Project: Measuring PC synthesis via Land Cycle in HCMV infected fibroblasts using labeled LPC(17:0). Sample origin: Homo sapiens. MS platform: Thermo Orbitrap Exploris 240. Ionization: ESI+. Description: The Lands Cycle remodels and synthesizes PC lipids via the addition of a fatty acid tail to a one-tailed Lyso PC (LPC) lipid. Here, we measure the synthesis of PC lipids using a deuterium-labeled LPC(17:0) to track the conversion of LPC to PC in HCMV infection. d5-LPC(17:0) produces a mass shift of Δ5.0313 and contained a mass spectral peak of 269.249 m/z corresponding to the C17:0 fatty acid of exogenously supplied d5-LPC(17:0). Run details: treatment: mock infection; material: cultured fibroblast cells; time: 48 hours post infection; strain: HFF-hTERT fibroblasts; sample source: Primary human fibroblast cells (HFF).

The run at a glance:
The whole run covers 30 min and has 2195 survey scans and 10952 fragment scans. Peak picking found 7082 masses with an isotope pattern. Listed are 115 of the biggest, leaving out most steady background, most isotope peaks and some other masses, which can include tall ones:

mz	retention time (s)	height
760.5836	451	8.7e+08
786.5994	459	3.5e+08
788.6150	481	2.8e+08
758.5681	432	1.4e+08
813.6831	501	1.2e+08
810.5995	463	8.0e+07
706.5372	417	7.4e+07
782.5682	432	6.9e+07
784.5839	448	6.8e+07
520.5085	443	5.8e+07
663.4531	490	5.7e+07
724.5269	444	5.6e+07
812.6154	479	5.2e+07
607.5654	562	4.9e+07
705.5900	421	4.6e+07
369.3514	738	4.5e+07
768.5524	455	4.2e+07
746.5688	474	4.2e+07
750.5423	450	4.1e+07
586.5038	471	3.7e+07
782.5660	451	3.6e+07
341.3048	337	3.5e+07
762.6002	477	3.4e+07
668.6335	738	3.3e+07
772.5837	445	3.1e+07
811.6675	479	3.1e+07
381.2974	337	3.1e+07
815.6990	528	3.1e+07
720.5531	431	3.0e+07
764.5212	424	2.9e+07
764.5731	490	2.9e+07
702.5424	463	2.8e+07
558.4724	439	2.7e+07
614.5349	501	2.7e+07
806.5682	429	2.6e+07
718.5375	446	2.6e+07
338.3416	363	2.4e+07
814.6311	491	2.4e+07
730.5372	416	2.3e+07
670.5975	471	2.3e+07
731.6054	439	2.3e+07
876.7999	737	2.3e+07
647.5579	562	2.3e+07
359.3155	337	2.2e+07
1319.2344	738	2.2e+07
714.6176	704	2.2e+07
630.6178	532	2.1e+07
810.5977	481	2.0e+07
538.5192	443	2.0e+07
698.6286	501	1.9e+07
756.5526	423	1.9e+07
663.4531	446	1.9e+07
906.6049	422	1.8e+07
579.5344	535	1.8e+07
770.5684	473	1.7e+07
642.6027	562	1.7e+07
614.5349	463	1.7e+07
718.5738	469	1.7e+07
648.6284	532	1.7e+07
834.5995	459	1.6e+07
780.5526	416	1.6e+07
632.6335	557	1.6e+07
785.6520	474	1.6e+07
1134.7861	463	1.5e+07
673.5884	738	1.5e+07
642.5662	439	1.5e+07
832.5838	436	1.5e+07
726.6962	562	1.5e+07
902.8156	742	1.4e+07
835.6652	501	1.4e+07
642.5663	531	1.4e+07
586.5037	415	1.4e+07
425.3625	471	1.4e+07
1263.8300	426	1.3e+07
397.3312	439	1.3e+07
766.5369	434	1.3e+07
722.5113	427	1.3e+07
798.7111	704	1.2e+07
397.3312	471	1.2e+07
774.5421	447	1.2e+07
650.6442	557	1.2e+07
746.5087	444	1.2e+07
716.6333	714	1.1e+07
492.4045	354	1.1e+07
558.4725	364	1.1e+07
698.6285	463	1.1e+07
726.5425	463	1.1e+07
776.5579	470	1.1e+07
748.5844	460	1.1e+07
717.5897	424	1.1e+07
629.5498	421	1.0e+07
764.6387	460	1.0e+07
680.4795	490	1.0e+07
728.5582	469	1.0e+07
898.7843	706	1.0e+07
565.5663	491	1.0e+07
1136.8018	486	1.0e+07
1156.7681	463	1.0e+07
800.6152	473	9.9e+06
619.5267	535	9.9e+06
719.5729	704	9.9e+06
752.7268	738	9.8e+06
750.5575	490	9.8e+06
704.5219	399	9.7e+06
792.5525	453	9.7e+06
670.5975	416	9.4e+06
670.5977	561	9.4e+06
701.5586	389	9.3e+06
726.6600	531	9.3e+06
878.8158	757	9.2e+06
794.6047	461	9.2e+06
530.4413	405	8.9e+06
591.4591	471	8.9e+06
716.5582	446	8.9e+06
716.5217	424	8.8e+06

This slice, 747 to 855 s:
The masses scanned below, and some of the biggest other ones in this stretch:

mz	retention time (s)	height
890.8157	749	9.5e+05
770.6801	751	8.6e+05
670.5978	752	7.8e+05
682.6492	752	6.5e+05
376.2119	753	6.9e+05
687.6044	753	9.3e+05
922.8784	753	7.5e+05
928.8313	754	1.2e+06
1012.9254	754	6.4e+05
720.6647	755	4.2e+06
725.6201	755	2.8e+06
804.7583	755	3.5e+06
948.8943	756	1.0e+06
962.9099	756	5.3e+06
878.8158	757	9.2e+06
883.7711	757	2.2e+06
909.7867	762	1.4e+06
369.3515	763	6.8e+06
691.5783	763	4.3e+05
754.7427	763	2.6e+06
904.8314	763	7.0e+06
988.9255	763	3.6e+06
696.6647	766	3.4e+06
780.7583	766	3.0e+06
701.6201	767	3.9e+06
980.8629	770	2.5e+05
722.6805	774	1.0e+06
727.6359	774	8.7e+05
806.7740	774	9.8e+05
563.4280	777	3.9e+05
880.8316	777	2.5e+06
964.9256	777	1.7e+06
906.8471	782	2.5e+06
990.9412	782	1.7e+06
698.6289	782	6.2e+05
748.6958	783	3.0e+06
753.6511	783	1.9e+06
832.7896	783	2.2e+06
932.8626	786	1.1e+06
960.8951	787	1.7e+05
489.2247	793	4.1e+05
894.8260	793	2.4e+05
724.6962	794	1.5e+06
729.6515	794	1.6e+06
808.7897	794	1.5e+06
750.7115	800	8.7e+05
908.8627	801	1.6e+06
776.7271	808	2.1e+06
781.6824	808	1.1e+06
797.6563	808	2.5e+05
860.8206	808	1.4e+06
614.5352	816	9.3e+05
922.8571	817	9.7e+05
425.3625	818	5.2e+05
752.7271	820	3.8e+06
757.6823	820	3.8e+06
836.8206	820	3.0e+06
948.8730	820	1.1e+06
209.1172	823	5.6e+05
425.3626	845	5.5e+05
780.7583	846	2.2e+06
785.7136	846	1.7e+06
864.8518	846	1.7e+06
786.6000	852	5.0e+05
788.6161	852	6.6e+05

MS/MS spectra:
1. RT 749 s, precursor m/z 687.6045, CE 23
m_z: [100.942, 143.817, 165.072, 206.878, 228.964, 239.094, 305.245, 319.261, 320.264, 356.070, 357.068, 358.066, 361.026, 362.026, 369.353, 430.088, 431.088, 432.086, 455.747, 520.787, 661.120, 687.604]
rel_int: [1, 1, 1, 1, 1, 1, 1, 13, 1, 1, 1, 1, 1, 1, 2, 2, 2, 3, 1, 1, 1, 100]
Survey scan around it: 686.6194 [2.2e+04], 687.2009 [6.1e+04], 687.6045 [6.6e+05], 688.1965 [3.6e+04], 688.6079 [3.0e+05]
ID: Tentatively the lipid CE 19:1 (C46H80O2, [M+Na]+). (p = 0.54).
Fragment ions:
- 305.245 C18H34NaO2+
- 319.261 C19H36NaO2+
- 687.604 C46H80NaO2+ (precursor)

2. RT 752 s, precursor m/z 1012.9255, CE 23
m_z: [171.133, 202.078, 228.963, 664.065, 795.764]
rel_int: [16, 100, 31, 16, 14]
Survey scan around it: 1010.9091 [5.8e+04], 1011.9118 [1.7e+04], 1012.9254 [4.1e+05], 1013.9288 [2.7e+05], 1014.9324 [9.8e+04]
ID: C65H122NO6+; most likely C65H118O6 as [M+NH4]+. No structure assigned. (p = 0.82).
Fragment ions:
- 202.078 C16H10+•

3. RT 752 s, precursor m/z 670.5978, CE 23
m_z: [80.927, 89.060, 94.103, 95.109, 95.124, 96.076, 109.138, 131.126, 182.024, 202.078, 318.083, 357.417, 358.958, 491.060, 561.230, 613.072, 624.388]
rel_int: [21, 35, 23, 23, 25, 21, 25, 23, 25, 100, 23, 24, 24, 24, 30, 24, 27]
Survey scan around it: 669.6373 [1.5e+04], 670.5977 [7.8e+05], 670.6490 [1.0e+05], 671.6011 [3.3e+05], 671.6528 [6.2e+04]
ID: The ion is C40H80NO6+. This scan alone may not settle the call. Some main peaks are unassigned, so the spectrum may be mixed.

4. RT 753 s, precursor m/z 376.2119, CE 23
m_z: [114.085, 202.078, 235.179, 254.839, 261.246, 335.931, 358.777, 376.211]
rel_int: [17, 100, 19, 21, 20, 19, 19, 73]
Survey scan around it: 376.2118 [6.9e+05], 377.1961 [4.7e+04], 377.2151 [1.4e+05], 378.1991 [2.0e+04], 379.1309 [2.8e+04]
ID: Tentative composition C21H30NO5+. This scan alone may not settle the call. (p = 0.85).
Fragment ions:
- 202.078 C16H10+•
- 376.211 C21H30NO5+ (precursor)

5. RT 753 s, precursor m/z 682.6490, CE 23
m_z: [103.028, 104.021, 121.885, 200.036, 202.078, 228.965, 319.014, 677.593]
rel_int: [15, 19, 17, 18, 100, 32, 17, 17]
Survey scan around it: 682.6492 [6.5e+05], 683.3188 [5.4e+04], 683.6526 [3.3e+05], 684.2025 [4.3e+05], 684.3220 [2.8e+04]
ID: Appears at about the same time as scan 1, and together they fit one molecule, C46H80O2, as [M+Na]+ there and [M+NH4]+ here. So this ion is probably C46H84NO2+.

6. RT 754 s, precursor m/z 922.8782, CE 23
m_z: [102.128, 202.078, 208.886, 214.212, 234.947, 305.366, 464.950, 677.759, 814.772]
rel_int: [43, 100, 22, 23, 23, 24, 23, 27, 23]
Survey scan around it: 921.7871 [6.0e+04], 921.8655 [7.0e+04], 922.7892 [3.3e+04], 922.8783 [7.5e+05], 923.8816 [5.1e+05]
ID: Tentative composition C58H116NO6+.

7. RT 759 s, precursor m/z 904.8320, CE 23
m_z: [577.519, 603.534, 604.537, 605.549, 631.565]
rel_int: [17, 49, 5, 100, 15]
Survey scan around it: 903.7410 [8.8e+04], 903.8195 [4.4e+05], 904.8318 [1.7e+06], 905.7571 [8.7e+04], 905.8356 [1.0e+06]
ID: triacylglycerol; TG 54:2; C57H106O6; [M+NH4]+. Only the total of carbons and double bonds is known.
Fragment ions:
- 577.519 C37H69O4+
- 603.534 C39H71O4+
- 605.549 C39H73O4+
- 631.565 C41H75O4+

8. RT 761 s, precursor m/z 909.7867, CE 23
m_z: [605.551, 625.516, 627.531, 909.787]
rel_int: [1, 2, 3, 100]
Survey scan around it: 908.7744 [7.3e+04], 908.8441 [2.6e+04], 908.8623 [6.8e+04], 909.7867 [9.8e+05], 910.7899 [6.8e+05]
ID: Elutes with scan 7, and together they fit one molecule, C57H106O6, as [M+NH4]+ there and [M+Na]+ here. That would make the ion C57H106NaO6+.
Fragment ions:
- 605.551 C39H73O4+
- 625.516 C39H70NaO4+
- 627.531 C39H72NaO4+
- 909.787 C57H106NaO6+ (precursor)

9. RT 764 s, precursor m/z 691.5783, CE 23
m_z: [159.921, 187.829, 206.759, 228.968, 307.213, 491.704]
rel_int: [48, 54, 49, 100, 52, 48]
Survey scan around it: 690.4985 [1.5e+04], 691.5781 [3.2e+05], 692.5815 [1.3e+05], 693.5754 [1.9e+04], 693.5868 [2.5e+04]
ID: Reads as inorganic or metal-containing ion. (p = 0.65)

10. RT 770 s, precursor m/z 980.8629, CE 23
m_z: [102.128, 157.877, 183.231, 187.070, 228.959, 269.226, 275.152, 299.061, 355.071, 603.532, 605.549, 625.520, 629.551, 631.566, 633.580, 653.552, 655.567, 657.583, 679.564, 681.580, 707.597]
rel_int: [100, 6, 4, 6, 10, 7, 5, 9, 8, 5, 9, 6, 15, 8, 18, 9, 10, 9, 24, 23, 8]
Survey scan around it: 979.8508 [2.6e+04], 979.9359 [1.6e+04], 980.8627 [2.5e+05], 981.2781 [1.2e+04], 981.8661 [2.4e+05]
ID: The ion is C63H114NO6+. (p = 1.00). Class: Glycerolipids.
Fragment ions:
- 269.226 C20H29+
- 605.549 C39H73O4+
- 625.520 C41H69O4+
- 629.551 C41H73O4+
- 631.566 C41H75O4+
- 633.580 C41H77O4+
- 653.552 C43H73O4+
- 655.567 C43H75O4+
- 657.583 C43H77O4+
- 679.564 C45H75O4+
- 681.580 C45H77O4+
- 707.597 C47H79O4+

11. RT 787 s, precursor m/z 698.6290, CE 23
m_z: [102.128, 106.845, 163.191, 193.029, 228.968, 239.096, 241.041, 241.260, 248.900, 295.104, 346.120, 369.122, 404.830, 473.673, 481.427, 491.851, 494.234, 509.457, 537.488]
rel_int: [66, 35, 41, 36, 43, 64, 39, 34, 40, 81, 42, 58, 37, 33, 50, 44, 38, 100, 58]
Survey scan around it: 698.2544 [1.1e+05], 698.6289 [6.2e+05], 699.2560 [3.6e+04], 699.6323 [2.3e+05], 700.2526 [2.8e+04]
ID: Tentative composition C42H84NO6+.

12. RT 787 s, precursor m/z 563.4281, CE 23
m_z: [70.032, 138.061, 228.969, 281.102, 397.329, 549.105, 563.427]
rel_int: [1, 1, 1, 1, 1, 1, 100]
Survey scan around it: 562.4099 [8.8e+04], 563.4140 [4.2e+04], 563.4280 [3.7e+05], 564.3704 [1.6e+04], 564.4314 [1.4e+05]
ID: Tentative composition C32H60NaO6+. This scan alone may not settle the call.

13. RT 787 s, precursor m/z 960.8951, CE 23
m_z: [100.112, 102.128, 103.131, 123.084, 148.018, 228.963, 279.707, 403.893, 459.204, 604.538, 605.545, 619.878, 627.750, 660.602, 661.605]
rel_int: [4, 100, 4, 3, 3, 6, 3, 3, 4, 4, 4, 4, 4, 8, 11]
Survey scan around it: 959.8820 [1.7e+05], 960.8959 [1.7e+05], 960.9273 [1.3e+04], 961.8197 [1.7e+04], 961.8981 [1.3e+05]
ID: Tentative composition C61H118NO6+. This scan alone may not settle the call. (p = 0.80)

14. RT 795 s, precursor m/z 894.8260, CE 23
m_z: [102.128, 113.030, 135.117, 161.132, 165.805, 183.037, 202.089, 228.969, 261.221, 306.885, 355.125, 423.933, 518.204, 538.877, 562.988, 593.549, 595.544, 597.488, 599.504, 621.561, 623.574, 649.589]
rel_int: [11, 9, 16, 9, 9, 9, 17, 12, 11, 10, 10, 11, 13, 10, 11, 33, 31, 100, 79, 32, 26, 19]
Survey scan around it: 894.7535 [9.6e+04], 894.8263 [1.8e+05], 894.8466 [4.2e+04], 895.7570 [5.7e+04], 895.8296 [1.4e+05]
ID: No confident match or formula.

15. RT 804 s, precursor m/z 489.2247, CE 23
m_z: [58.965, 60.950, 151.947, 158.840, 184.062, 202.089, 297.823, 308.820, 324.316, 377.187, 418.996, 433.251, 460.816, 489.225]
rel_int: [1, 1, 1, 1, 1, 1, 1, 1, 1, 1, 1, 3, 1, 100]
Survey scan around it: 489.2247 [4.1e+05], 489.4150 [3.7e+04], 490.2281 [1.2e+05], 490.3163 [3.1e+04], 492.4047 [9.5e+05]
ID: No confident match or formula.

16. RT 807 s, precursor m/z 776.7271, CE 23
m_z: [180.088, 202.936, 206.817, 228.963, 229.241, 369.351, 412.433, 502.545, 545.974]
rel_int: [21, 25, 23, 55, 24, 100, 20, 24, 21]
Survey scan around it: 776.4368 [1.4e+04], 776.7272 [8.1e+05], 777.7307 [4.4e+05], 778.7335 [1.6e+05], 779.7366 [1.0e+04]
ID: Tentatively the lipid CE 26:3 (C53H90O2, [M+NH4]+).

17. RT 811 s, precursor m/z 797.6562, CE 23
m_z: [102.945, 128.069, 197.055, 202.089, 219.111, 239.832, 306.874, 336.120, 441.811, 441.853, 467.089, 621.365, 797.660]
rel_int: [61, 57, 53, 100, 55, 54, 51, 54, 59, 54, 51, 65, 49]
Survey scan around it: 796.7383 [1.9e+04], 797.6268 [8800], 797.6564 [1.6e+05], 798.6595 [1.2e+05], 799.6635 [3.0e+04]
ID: Comes out with scan 16, and the two masses fit one molecule, C53H90O2, as [M+NH4]+ there and [M+K]+ here. So this ion is probably C53H90KO2+.

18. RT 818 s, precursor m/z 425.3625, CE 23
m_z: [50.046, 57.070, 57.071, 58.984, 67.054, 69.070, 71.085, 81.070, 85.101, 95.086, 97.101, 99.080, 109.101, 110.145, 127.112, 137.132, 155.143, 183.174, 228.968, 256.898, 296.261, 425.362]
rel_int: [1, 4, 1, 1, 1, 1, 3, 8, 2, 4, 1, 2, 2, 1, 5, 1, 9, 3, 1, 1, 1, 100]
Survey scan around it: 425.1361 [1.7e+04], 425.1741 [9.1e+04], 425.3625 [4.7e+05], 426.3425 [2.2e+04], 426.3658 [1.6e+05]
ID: The ion is C26H49O4+. May be an in-source fragment. (p = 1.00).
Fragment ions:
- 57.070 C4H9+
- 67.054 C5H7+
- 69.070 C5H9+
- 71.085 C5H11+
- 81.070 C6H9+
- 85.101 C6H13+
- 95.086 C7H11+
- 97.101 C7H13+
- 99.080 C6H11O+
- 109.101 C8H13+
- 127.112 C8H15O+
- 137.132 C10H17+
- 155.143 C10H19O+
- 183.174 C12H23O+
- 425.362 C26H49O4+ (precursor)

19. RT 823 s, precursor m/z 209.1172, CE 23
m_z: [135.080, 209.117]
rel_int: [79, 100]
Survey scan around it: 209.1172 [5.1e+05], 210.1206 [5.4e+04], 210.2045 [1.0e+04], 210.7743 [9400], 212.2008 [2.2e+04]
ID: The ion is C12H17O3+. (p = 0.99).
Fragment ions:
- 135.080 C9H11O+ loss of C3H6O2
- 209.117 C12H17O3+ (precursor)

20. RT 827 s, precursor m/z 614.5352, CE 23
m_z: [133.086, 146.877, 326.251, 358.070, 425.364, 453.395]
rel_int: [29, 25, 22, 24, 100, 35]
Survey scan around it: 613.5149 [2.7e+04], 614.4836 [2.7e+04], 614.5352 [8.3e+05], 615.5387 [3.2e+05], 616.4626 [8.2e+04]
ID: C36H72NO6+; most likely C36H68O6 as [M+NH4]+. No structure assigned. (p = 0.92). Class: Glycerolipids.
Fragment ions:
- 425.364 C26H49O4+
- 453.395 C28H53O4+

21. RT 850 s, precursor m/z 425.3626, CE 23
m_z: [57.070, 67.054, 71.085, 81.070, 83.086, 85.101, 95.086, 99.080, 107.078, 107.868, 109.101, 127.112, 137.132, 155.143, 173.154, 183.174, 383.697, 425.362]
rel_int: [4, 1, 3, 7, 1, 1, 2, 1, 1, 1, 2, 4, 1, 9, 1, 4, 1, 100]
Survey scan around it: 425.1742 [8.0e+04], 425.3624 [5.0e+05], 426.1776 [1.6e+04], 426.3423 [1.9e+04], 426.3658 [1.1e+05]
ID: The ion is C26H49O4+. May be an in-source fragment. (p = 1.00).
Fragment ions:
- 57.070 C4H9+
- 67.054 C5H7+
- 71.085 C5H11+
- 81.070 C6H9+
- 83.086 C6H11+
- 85.101 C6H13+
- 95.086 C7H11+
- 99.080 C6H11O+
- 109.101 C8H13+
- 127.112 C8H15O+
- 137.132 C10H17+
- 155.143 C10H19O+
- 173.154 C10H21O2+
- 183.174 C12H23O+
- 425.362 C26H49O4+ (precursor)

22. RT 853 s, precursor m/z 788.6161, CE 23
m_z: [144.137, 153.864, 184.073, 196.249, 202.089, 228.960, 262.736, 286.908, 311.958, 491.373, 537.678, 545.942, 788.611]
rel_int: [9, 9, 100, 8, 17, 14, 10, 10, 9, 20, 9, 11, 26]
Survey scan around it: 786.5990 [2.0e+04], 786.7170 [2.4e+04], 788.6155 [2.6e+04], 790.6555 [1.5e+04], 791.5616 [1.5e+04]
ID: Lipid: PC 36:1 (C44H86NO8P, [M+H]+).
Fragment ions:
- 184.073 C5H15NO4P+
- 788.611 C44H87NO8P+ (precursor)

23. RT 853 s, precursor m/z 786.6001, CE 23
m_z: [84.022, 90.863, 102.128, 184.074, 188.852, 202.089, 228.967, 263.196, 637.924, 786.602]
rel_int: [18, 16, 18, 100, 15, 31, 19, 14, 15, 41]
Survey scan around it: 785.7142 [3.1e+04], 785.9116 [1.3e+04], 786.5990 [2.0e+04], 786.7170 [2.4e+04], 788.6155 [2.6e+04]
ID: The ion is C44H85NO8P+. (p = 0.94) Class: Glycerophospholipids. This scan alone may not settle the call. The spectrum may be mixed.
Fragment ions:
- 102.128 C6H16N+
- 184.074 C5H15NO4P+
- 786.602 C44H85NO8P+ (precursor)

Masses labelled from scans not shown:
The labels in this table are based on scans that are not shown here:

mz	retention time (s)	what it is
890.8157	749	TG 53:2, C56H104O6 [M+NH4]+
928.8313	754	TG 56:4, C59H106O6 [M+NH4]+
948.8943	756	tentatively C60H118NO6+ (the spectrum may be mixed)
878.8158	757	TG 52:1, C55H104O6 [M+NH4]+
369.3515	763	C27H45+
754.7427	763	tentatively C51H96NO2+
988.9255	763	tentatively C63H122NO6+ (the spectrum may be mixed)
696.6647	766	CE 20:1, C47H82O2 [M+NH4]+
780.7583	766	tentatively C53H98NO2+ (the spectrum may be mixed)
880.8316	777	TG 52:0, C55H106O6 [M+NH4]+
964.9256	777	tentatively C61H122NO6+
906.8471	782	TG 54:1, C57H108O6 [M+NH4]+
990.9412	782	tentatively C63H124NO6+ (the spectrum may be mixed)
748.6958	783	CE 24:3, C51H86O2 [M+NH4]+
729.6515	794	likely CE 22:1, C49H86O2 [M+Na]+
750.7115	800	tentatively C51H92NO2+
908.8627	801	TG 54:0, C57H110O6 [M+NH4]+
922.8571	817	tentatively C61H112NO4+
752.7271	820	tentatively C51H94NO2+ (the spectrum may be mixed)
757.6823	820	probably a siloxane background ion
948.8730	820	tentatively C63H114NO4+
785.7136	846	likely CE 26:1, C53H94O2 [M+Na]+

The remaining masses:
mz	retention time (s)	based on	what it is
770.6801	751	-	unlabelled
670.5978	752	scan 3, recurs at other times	probably C40H80NO6+ (the spectrum may be mixed) (perhaps background, or a peak's tail)
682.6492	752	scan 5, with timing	probably [M+NH4]+ of the molecule that gives 687.6044 (tentatively CE 19:1)
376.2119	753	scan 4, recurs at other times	tentatively C21H30NO5+ (perhaps background, or a peak's tail)
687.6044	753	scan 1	tentatively CE 19:1, C46H80O2 [M+Na]+
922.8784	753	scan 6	tentatively C58H116NO6+
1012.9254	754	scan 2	probably C65H118O6 [M+NH4]+
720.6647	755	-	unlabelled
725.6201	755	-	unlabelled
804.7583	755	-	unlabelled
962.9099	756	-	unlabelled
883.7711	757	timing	probably [M+Na]+ of the molecule that gives 878.8158 (TG 52:1)
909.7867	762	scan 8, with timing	probably [M+Na]+ of the molecule that gives 904.8314 (TG 54:2)
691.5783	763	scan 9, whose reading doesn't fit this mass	unlabelled
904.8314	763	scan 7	TG 54:2, C57H106O6 [M+NH4]+
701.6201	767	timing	probably [M+Na]+ of the molecule that gives 696.6647 (CE 20:1)
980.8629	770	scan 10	C63H114NO6+
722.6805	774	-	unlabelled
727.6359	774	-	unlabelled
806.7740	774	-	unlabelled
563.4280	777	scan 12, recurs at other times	tentatively C32H60NaO6+ (perhaps background, or a peak's tail)
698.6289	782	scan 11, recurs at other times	tentatively C42H84NO6+ (perhaps background, or a peak's tail)
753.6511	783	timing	probably [M+Na]+ of the molecule that gives 748.6958 (CE 24:3)
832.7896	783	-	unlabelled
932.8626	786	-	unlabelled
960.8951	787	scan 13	tentatively C61H118NO6+
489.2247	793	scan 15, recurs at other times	unlabelled (perhaps background, or a peak's tail)
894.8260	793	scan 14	unlabelled
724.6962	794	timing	probably [M+NH4]+ of the molecule that gives 729.6515 (likely CE 22:1)
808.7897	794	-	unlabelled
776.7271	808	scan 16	tentatively CE 26:3, C53H90O2 [M+NH4]+
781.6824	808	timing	probably [M+Na]+ of the molecule that gives 776.7271 (tentatively CE 26:3)
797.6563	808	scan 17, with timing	probably [M+K]+ of the molecule that gives 776.7271 (tentatively CE 26:3)
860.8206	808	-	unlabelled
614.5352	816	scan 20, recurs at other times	probably C36H68O6 [M+NH4]+ (perhaps background, or a peak's tail)
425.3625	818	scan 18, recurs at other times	C26H49O4+ (perhaps background, or a peak's tail)
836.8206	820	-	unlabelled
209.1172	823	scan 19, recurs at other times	C12H17O3+ (perhaps background, or a peak's tail)
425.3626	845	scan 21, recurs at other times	C26H49O4+ (perhaps background, or a peak's tail)
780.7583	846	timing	probably [M+NH4]+ of the molecule that gives 785.7136 (likely CE 26:1)
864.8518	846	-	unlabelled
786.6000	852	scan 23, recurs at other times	probably C44H85NO8P+ (the spectrum may be mixed) (perhaps background, or a peak's tail)
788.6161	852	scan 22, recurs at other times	PC 36:1, C44H86NO8P [M+H]+ (perhaps background, or a peak's tail)

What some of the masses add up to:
- At 753 s, 2 masses probably come from one molecule, tentatively CE 19:1 (C46H80O2): 687.6044 [M+Na]+ and 682.6492 [M+NH4]+.
- At 757 s, 2 masses probably come from one molecule, TG 52:1 (C55H104O6): 878.8158 [M+NH4]+ and 883.7711 [M+Na]+.
- At 763 s, 2 masses probably come from one molecule, TG 54:2 (C57H106O6): 904.8314 [M+NH4]+ and 909.7867 [M+Na]+.
- At 766 s, 2 masses probably come from one molecule, CE 20:1 (C47H82O2): 696.6647 [M+NH4]+ and 701.6201 [M+Na]+.
- At 783 s, 2 masses probably come from one molecule, CE 24:3 (C51H86O2): 748.6958 [M+NH4]+ and 753.6511 [M+Na]+.
- At 794 s, 2 masses probably come from one molecule, likely CE 22:1 (C49H86O2): 729.6515 [M+Na]+ and 724.6962 [M+NH4]+.
- At 808 s, 3 masses probably come from one molecule, tentatively CE 26:3 (C53H90O2): 776.7271 [M+NH4]+, 781.6824 [M+Na]+ and 797.6563 [M+K]+.
- At 846 s, 2 masses probably come from one molecule, likely CE 26:1 (C53H94O2): 785.7136 [M+Na]+ and 780.7583 [M+NH4]+.